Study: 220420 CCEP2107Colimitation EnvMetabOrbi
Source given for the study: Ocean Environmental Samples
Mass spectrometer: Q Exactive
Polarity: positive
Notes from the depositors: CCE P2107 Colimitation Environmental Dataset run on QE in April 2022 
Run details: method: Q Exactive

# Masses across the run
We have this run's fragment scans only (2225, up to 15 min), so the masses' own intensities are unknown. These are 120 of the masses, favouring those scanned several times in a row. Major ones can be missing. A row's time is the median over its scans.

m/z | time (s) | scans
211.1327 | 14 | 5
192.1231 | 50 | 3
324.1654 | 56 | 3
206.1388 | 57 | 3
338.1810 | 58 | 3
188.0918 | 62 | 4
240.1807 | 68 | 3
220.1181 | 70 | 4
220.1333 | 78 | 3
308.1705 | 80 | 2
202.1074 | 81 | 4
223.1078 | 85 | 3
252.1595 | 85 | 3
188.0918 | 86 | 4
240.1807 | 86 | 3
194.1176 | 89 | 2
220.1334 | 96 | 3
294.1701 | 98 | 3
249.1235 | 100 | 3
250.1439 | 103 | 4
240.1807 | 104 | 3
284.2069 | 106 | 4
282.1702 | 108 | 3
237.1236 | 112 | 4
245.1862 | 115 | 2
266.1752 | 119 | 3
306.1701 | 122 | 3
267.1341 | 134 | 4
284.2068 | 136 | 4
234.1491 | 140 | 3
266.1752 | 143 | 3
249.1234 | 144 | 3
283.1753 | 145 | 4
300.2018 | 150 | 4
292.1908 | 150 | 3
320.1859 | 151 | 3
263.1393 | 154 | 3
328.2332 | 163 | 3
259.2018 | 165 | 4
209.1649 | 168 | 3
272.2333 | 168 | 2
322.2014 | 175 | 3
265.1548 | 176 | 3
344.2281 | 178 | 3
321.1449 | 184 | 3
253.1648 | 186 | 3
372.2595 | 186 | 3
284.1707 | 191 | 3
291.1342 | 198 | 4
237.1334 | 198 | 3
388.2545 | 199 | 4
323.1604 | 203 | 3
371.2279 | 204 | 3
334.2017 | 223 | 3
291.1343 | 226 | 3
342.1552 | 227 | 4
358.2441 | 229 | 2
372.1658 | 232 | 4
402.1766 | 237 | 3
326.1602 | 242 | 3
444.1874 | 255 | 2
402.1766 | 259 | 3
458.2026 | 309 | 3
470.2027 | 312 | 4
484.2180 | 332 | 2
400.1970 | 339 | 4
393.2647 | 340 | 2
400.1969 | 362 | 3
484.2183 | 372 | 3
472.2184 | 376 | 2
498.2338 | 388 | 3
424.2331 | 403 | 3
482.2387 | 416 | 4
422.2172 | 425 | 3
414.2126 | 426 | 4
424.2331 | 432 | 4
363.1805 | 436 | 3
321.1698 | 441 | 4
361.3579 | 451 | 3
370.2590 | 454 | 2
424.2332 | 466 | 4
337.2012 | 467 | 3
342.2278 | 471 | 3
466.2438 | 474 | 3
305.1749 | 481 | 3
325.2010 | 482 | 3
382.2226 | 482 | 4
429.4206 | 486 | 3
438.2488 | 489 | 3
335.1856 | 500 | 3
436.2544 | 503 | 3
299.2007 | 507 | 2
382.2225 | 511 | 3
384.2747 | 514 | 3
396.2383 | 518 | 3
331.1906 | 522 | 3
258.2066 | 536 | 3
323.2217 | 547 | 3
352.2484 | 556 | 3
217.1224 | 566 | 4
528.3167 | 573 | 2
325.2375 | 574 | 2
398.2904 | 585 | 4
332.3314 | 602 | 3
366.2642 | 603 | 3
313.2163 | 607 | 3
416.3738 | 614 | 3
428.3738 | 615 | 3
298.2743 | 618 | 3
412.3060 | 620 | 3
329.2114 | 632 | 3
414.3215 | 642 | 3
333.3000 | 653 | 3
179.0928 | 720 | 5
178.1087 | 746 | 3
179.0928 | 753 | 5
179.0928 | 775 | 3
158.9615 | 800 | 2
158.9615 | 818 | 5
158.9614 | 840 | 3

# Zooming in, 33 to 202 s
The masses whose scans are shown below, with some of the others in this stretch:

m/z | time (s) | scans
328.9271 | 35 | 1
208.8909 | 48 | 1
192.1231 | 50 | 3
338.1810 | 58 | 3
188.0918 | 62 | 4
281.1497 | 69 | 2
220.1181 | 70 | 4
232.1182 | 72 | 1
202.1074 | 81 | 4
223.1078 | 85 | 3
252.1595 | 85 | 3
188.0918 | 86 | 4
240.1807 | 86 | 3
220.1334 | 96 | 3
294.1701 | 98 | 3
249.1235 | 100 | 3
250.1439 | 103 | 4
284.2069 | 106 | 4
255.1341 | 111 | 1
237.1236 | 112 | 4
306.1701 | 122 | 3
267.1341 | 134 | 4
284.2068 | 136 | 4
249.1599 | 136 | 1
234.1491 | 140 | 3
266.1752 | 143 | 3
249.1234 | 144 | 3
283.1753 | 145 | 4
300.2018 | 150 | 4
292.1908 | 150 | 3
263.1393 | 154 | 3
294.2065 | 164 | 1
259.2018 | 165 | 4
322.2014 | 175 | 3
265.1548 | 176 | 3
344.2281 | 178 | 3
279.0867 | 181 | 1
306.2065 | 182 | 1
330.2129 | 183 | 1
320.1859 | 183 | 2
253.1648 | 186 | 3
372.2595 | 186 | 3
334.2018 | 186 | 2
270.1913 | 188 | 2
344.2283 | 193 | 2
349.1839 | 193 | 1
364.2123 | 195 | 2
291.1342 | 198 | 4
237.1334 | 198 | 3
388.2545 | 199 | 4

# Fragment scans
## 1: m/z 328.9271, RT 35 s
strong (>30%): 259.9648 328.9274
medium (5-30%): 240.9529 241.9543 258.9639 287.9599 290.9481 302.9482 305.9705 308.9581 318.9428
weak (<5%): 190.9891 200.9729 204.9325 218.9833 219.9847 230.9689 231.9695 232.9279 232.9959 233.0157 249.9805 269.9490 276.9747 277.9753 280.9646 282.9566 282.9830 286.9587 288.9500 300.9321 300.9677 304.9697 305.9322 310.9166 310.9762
Reads as inorganic or metal-containing ion.

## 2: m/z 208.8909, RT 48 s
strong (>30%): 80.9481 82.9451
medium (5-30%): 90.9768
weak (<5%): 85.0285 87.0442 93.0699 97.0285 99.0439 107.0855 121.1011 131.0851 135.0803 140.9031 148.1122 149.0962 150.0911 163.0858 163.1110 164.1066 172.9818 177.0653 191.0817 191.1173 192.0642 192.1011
Reads as inorganic or metal-containing ion.

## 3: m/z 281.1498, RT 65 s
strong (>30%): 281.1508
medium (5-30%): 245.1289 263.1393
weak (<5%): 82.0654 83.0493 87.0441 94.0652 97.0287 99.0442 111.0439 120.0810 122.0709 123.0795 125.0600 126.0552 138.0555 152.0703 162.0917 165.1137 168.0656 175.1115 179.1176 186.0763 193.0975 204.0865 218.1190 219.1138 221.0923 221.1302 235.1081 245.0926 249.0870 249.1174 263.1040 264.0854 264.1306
Composition C14H21N2O4+; not identified further. A better scan would help confirm this.
Peak assignments:
- 82.0654: C5H8N+
- 83.0493: C5H7O+
- 87.0441: C4H7O2+
- 94.0652: C6H8N+
- 97.0287: C5H5O2+
- 99.0442: C5H7O2+
- 111.0439: C6H7O2+
- 120.0810: C8H10N+
- 125.0600: C7H9O2+
- 126.0552: C6H8NO2+
- 138.0555: C7H8NO2+
- 152.0703: C8H10NO2+
- 162.0917: C10H12NO+
- 168.0656: C8H10NO3+
- 175.1115: C12H15O+
- 186.0763: C8H12NO4+
- 193.0975: C10H13N2O2+
- 219.1138: C12H15N2O2+
- 221.0923: C11H13N2O3+
- 235.1081: C12H15N2O3+
- 245.1289: C14H17N2O2+
- 263.1393: C14H19N2O3+
- 281.1508: C14H21N2O4+ precursor

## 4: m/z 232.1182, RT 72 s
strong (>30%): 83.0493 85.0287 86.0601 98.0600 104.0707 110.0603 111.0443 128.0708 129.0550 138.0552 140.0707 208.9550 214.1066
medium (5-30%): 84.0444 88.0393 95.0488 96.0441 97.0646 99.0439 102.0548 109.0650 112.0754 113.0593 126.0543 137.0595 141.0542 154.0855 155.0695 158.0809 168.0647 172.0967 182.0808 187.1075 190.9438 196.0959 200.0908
Composition C10H18NO5+; not identified further.
Peak assignments:
- 83.0493: C5H7O+
- 84.0444: C4H6NO+
- 85.0287: C4H5O2+
- 86.0601: C4H8NO+
- 88.0393: C3H6NO2+
- 95.0488: C6H7O+
- 96.0441: C5H6NO+
- 97.0646: C6H9O+
- 98.0600: C5H8NO+
- 99.0439: C5H7O2+
- 102.0548: C4H8NO2+
- 104.0707: C4H10NO2+
- 109.0650: C7H9O+
- 110.0603: C6H8NO+
- 111.0443: C6H7O2+
- 112.0754: C6H10NO+
- 113.0593: C6H9O2+
- 126.0543: C6H8NO2+
- 128.0708: C6H10NO2+
- 129.0550: C6H9O3+
- 137.0595: C8H9O2+
- 138.0552: C7H8NO2+
- 140.0707: C7H10NO2+
- 141.0542: C7H9O3+
- 154.0855: C8H12NO2+
- 155.0695: C8H11O3+
- 158.0809: C7H12NO3+
- 168.0647: C8H10NO3+
- 172.0967: C8H14NO3+
- 182.0808: C9H12NO3+
- 214.1066: C10H16NO4+

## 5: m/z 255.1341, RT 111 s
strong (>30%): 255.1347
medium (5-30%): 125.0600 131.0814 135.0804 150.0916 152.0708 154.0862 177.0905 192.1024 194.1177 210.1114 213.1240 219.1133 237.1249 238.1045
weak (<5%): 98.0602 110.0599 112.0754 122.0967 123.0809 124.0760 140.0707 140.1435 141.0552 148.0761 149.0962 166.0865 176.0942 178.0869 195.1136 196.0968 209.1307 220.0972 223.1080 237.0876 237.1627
Tentative composition C12H19N2O4+.
Peak assignments:
- 98.0602: C5H8NO+
- 110.0599: C6H8NO+
- 112.0754: C6H10NO+
- 122.0967: C8H12N+
- 123.0809: C8H11O+
- 124.0760: C7H10NO+
- 125.0600: C7H9O2+
- 131.0814: C5H11N2O2+
- 135.0804: C9H11O+
- 140.0707: C7H10NO2+
- 140.1435: C9H18N+
- 141.0552: C7H9O3+
- 148.0761: C9H10NO+
- 149.0962: C10H13O+
- 150.0916: C9H12NO+
- 152.0708: C8H10NO2+
- 154.0862: C8H12NO2+
- 166.0865: C9H12NO2+
- 176.0942: C10H12N2O+•
- 177.0905: C11H13O2+
- 178.0869: C10H12NO2+
- 192.1024: C11H14NO2+
- 194.1177: C11H16NO2+
- 195.1136: C10H15N2O2+
- 196.0968: C10H14NO3+
- 213.1240: C10H17N2O3+
- 219.1133: C12H15N2O2+
- 220.0972: C12H14NO3+
- 223.1080: C11H15N2O3+
- 255.1347: C12H19N2O4+ precursor

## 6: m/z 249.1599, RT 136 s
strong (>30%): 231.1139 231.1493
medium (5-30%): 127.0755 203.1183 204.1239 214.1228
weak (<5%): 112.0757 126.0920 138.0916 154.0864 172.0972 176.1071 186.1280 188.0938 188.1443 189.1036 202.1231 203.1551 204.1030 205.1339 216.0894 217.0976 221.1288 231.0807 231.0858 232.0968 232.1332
Ion C14H21N2O2+, likely [M+H]+ of C14H20N2O2; structure open.
Peak assignments:
- 127.0755: C7H11O2+
- 203.1183: C12H15N2O+
- 214.1228: C14H16NO+
- 231.1493: C14H19N2O+

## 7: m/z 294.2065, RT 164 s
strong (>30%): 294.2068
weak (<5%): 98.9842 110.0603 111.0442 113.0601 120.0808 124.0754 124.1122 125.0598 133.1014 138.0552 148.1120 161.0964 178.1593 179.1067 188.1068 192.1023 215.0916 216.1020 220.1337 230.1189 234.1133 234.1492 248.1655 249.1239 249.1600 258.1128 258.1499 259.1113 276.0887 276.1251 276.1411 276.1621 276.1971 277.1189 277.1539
Tentative composition C17H28NO3+.
Peak assignments:
- 110.0603: C6H8NO+
- 111.0442: C6H7O2+
- 113.0601: C6H9O2+
- 120.0808: C8H10N+
- 124.0754: C7H10NO+
- 124.1122: C8H14N+
- 125.0598: C7H9O2+
- 133.1014: C10H13+
- 138.0552: C7H8NO2+
- 148.1120: C10H14N+
- 161.0964: C11H13O+
- 178.1593: C12H20N+
- 179.1067: C11H15O2+
- 192.1023: C11H14NO2+
- 220.1337: C13H18NO2+
- 234.1492: C14H20NO2+
- 248.1655: C15H22NO2+
- 276.1971: C17H26NO2+
- 294.2068: C17H28NO3+ precursor

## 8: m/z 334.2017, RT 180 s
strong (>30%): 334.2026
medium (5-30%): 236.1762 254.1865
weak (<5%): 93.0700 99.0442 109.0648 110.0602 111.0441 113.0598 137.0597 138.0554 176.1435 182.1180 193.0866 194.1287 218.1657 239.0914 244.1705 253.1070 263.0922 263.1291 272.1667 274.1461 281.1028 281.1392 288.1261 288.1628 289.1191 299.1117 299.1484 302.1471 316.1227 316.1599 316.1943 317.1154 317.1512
Tentative composition C19H28NO4+. A better scan would help confirm this.

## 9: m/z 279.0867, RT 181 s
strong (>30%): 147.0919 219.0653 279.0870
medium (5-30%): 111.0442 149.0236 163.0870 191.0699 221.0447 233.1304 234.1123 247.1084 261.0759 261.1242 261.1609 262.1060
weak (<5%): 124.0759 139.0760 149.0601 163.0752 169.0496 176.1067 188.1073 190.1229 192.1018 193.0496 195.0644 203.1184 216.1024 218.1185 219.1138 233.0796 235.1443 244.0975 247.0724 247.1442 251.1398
Tentative composition C14H15O6+.

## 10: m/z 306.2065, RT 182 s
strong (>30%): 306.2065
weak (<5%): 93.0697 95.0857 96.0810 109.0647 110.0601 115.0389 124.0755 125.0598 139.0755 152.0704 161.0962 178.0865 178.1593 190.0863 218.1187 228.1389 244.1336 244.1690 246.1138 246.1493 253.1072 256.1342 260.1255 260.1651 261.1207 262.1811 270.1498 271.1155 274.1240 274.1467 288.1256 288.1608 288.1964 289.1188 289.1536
Losses from the precursor: H2O to 288.1964, C2H6O to 260.1651. Low-mass fragments fit 152.0704 C8H10NO2+, 139.0755 C8H11O2+, 125.0598 C7H9O2+, 124.0755 C7H10NO+, 115.0389 C5H7O3+, 110.0601 C6H8NO+, 109.0647 C7H9O+, 96.0810 C6H10N+, 95.0857 C7H11+, 93.0697 C7H9+. No formula scored well. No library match.

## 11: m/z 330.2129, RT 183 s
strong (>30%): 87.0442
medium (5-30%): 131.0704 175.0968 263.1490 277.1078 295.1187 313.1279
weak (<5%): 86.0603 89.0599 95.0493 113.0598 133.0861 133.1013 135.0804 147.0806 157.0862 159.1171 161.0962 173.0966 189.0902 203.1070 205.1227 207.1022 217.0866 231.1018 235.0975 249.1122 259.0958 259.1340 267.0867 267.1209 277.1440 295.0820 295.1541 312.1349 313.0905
Tentative composition C13H32NO8+. Another ion of the same compound would help confirm this.
Peak assignments:
- 87.0442: C4H7O2+
- 131.0704: C6H11O3+
- 175.0968: C8H15O4+
- 263.1490: C12H23O6+

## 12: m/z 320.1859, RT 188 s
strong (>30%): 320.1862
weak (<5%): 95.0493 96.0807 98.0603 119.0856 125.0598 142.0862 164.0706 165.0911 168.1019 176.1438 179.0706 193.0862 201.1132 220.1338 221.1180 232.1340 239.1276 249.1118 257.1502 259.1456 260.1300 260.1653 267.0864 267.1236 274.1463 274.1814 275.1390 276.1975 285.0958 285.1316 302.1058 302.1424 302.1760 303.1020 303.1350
Tentative composition C18H26NO4+.
Peak assignments:
- 95.0493: C6H7O+
- 96.0807: C6H10N+
- 98.0603: C5H8NO+
- 119.0856: C9H11+
- 125.0598: C7H9O2+
- 142.0862: C7H12NO2+
- 164.0706: C9H10NO2+
- 165.0911: C10H13O2+
- 168.1019: C9H14NO2+
- 176.1438: C12H18N+
- 179.0706: C10H11O3+
- 193.0862: C11H13O3+
- 201.1132: C10H17O4+
- 220.1338: C13H18NO2+
- 221.1180: C13H17O3+
- 232.1340: C14H18NO2+
- 239.1276: C13H19O4+
- 249.1118: C14H17O4+
- 260.1653: C16H22NO2+
- 302.1760: C18H24NO3+
- 320.1862: C18H26NO4+ precursor

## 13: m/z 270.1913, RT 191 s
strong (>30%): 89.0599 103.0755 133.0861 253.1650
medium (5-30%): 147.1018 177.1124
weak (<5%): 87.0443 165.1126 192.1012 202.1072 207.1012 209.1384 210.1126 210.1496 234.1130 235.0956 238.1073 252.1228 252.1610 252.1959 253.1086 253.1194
2,5,8,11,14-Pentaoxahexadecan-16-ol, COCCOCCOCCOCCOCCO; C11H24O6, [M+NH4]+. No standard was run. Class: Organooxygen compounds.
Possible structures for C11H24O6 [M+NH4]+ (probability):
- 2,5,8,11,14-Pentaoxahexadecan-16-ol, COCCOCCOCCOCCOCCO, p=0.95
- other, p=0.05
Peak assignments:
- 89.0599: C4H9O2+
- 103.0755: C5H11O2+ from *CCOCCOC
- 133.0861: C6H13O3+
- 147.1018: C7H15O3+ from *CCOCCOCCOC
- 177.1124: C8H17O4+
- 253.1650: C11H25O6+

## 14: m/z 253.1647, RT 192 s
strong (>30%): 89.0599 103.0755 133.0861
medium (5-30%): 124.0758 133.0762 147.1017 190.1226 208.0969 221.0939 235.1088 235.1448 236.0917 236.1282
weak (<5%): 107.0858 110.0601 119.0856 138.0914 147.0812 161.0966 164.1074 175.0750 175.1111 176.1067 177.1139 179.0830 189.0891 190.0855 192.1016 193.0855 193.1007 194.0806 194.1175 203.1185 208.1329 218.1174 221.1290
Appears at about the same time as scan 13, and together they fit one molecule, C11H24O6, as [M+NH4]+ there and [M+H]+ here. From this scan alone: Low-mass fragments fit 147.1017 C7H15O3+, 133.0861 C6H13O3+, 133.0762 C8H9N2+, 124.0758 C7H10NO+, 103.0755 C5H11O2+, 89.0599 C4H9O2+. Tentative formulas, best first: C11H25O6+, score 0.37. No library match.

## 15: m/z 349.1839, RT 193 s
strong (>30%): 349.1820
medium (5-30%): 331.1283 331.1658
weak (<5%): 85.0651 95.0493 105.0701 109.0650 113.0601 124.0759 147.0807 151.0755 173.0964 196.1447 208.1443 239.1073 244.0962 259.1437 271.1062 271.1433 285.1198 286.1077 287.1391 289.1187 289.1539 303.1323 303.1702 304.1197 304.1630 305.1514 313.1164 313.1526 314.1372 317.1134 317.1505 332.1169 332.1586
Composition C14H30NaO8+; not identified further. Another ion of the same compound would help confirm this.

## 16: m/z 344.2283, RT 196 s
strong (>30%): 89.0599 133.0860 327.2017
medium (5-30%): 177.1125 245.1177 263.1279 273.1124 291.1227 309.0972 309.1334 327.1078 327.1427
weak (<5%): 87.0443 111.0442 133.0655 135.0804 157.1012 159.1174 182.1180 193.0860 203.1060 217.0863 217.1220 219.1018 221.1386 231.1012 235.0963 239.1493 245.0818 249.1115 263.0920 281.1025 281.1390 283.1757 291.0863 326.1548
[M+NH4]+ of C14H30O8; probably heptaethylene glycol, OCCOCCOCCOCCOCCOCCOCCO or a near isomer.
Possible structures for C14H30O8 [M+NH4]+ (probability):
- heptaethylene glycol, OCCOCCOCCOCCOCCOCCOCCO, p=0.14
- other, p=0.86
Peak assignments:
- 87.0443: C4H7O2+
- 89.0599: C4H9O2+
- 133.0860: C6H13O3+
- 177.1125: C8H17O4+
- 327.2017: C14H31O8+

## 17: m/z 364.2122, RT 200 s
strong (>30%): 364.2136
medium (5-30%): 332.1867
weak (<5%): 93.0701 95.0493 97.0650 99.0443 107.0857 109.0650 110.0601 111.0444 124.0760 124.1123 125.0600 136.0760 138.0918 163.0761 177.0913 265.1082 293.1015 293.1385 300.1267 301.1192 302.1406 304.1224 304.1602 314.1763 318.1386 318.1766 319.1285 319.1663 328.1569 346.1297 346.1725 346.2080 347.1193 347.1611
Ion C20H30NO5+, likely [M+H]+ of C20H29NO5; structure open.
Peak assignments:
- 124.1123: C8H14N+
- 314.1763: C19H24NO3+
- 332.1867: C19H26NO4+
- 364.2136: C20H30NO5+ precursor

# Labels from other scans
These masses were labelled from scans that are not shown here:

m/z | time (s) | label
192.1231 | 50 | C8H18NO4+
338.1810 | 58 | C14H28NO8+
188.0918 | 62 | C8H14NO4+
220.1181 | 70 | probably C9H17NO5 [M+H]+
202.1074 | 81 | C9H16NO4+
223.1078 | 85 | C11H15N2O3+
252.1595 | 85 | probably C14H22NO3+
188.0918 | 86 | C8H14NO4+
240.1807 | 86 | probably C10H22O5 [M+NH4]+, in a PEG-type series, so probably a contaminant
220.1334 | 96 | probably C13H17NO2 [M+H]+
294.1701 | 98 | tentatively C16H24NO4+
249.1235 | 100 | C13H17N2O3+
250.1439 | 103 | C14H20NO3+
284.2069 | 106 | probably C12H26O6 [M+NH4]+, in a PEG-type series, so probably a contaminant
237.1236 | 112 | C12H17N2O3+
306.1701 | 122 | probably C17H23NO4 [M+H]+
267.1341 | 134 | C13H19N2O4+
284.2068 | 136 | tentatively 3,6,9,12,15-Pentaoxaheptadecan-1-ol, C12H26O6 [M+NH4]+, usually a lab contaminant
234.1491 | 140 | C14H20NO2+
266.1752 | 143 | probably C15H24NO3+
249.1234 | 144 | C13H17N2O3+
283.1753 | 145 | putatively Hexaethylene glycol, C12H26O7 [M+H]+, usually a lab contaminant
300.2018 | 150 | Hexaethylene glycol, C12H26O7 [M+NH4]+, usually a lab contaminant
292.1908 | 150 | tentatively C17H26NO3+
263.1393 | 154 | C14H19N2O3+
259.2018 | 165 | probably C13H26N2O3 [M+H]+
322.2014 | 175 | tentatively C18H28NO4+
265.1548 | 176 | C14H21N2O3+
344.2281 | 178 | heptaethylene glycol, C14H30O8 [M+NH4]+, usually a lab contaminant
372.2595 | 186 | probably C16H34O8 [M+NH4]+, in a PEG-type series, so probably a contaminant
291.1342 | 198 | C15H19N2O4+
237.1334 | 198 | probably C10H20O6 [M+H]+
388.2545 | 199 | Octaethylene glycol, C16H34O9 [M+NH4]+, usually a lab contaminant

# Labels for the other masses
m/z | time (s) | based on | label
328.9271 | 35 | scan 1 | probably an inorganic or metal-containing ion
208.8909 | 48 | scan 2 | probably an inorganic or metal-containing ion
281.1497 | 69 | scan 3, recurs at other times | probably C14H21N2O4+ (perhaps background, or a peak's tail)
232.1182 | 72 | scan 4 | C10H18NO5+
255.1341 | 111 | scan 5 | tentatively C12H19N2O4+
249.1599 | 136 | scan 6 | probably C14H20N2O2 [M+H]+
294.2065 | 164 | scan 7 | tentatively C17H28NO3+
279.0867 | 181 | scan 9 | tentatively C14H15O6+
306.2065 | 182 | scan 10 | unknown
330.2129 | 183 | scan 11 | tentatively C13H32NO8+
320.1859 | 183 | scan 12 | tentatively C18H26NO4+
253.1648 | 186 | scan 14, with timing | probably [M+H]+ of the molecule that gives 270.1913 (2,5,8,11,14-Pentaoxahexadecan-16-ol), usually a lab contaminant
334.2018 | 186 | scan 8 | tentatively C19H28NO4+
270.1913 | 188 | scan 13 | 2,5,8,11,14-Pentaoxahexadecan-16-ol, C11H24O6 [M+NH4]+, usually a lab contaminant
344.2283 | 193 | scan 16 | likely heptaethylene glycol or an isomer, C14H30O8 [M+NH4]+, usually a lab contaminant
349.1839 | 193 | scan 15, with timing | probably [M+Na]+ of the molecule that gives 344.2283 (likely heptaethylene glycol or an isomer), usually a lab contaminant
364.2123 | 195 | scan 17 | probably C20H29NO5 [M+H]+

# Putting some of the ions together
- At 188 s, 2 masses probably come from one molecule, 2,5,8,11,14-Pentaoxahexadecan-16-ol (C11H24O6), usually a lab contaminant: 270.1913 [M+NH4]+ and 253.1648 [M+H]+.
- At 193 s, 2 masses probably come from one molecule, likely heptaethylene glycol or an isomer (C14H30O8), usually a lab contaminant: 344.2283 [M+NH4]+ and 349.1839 [M+Na]+.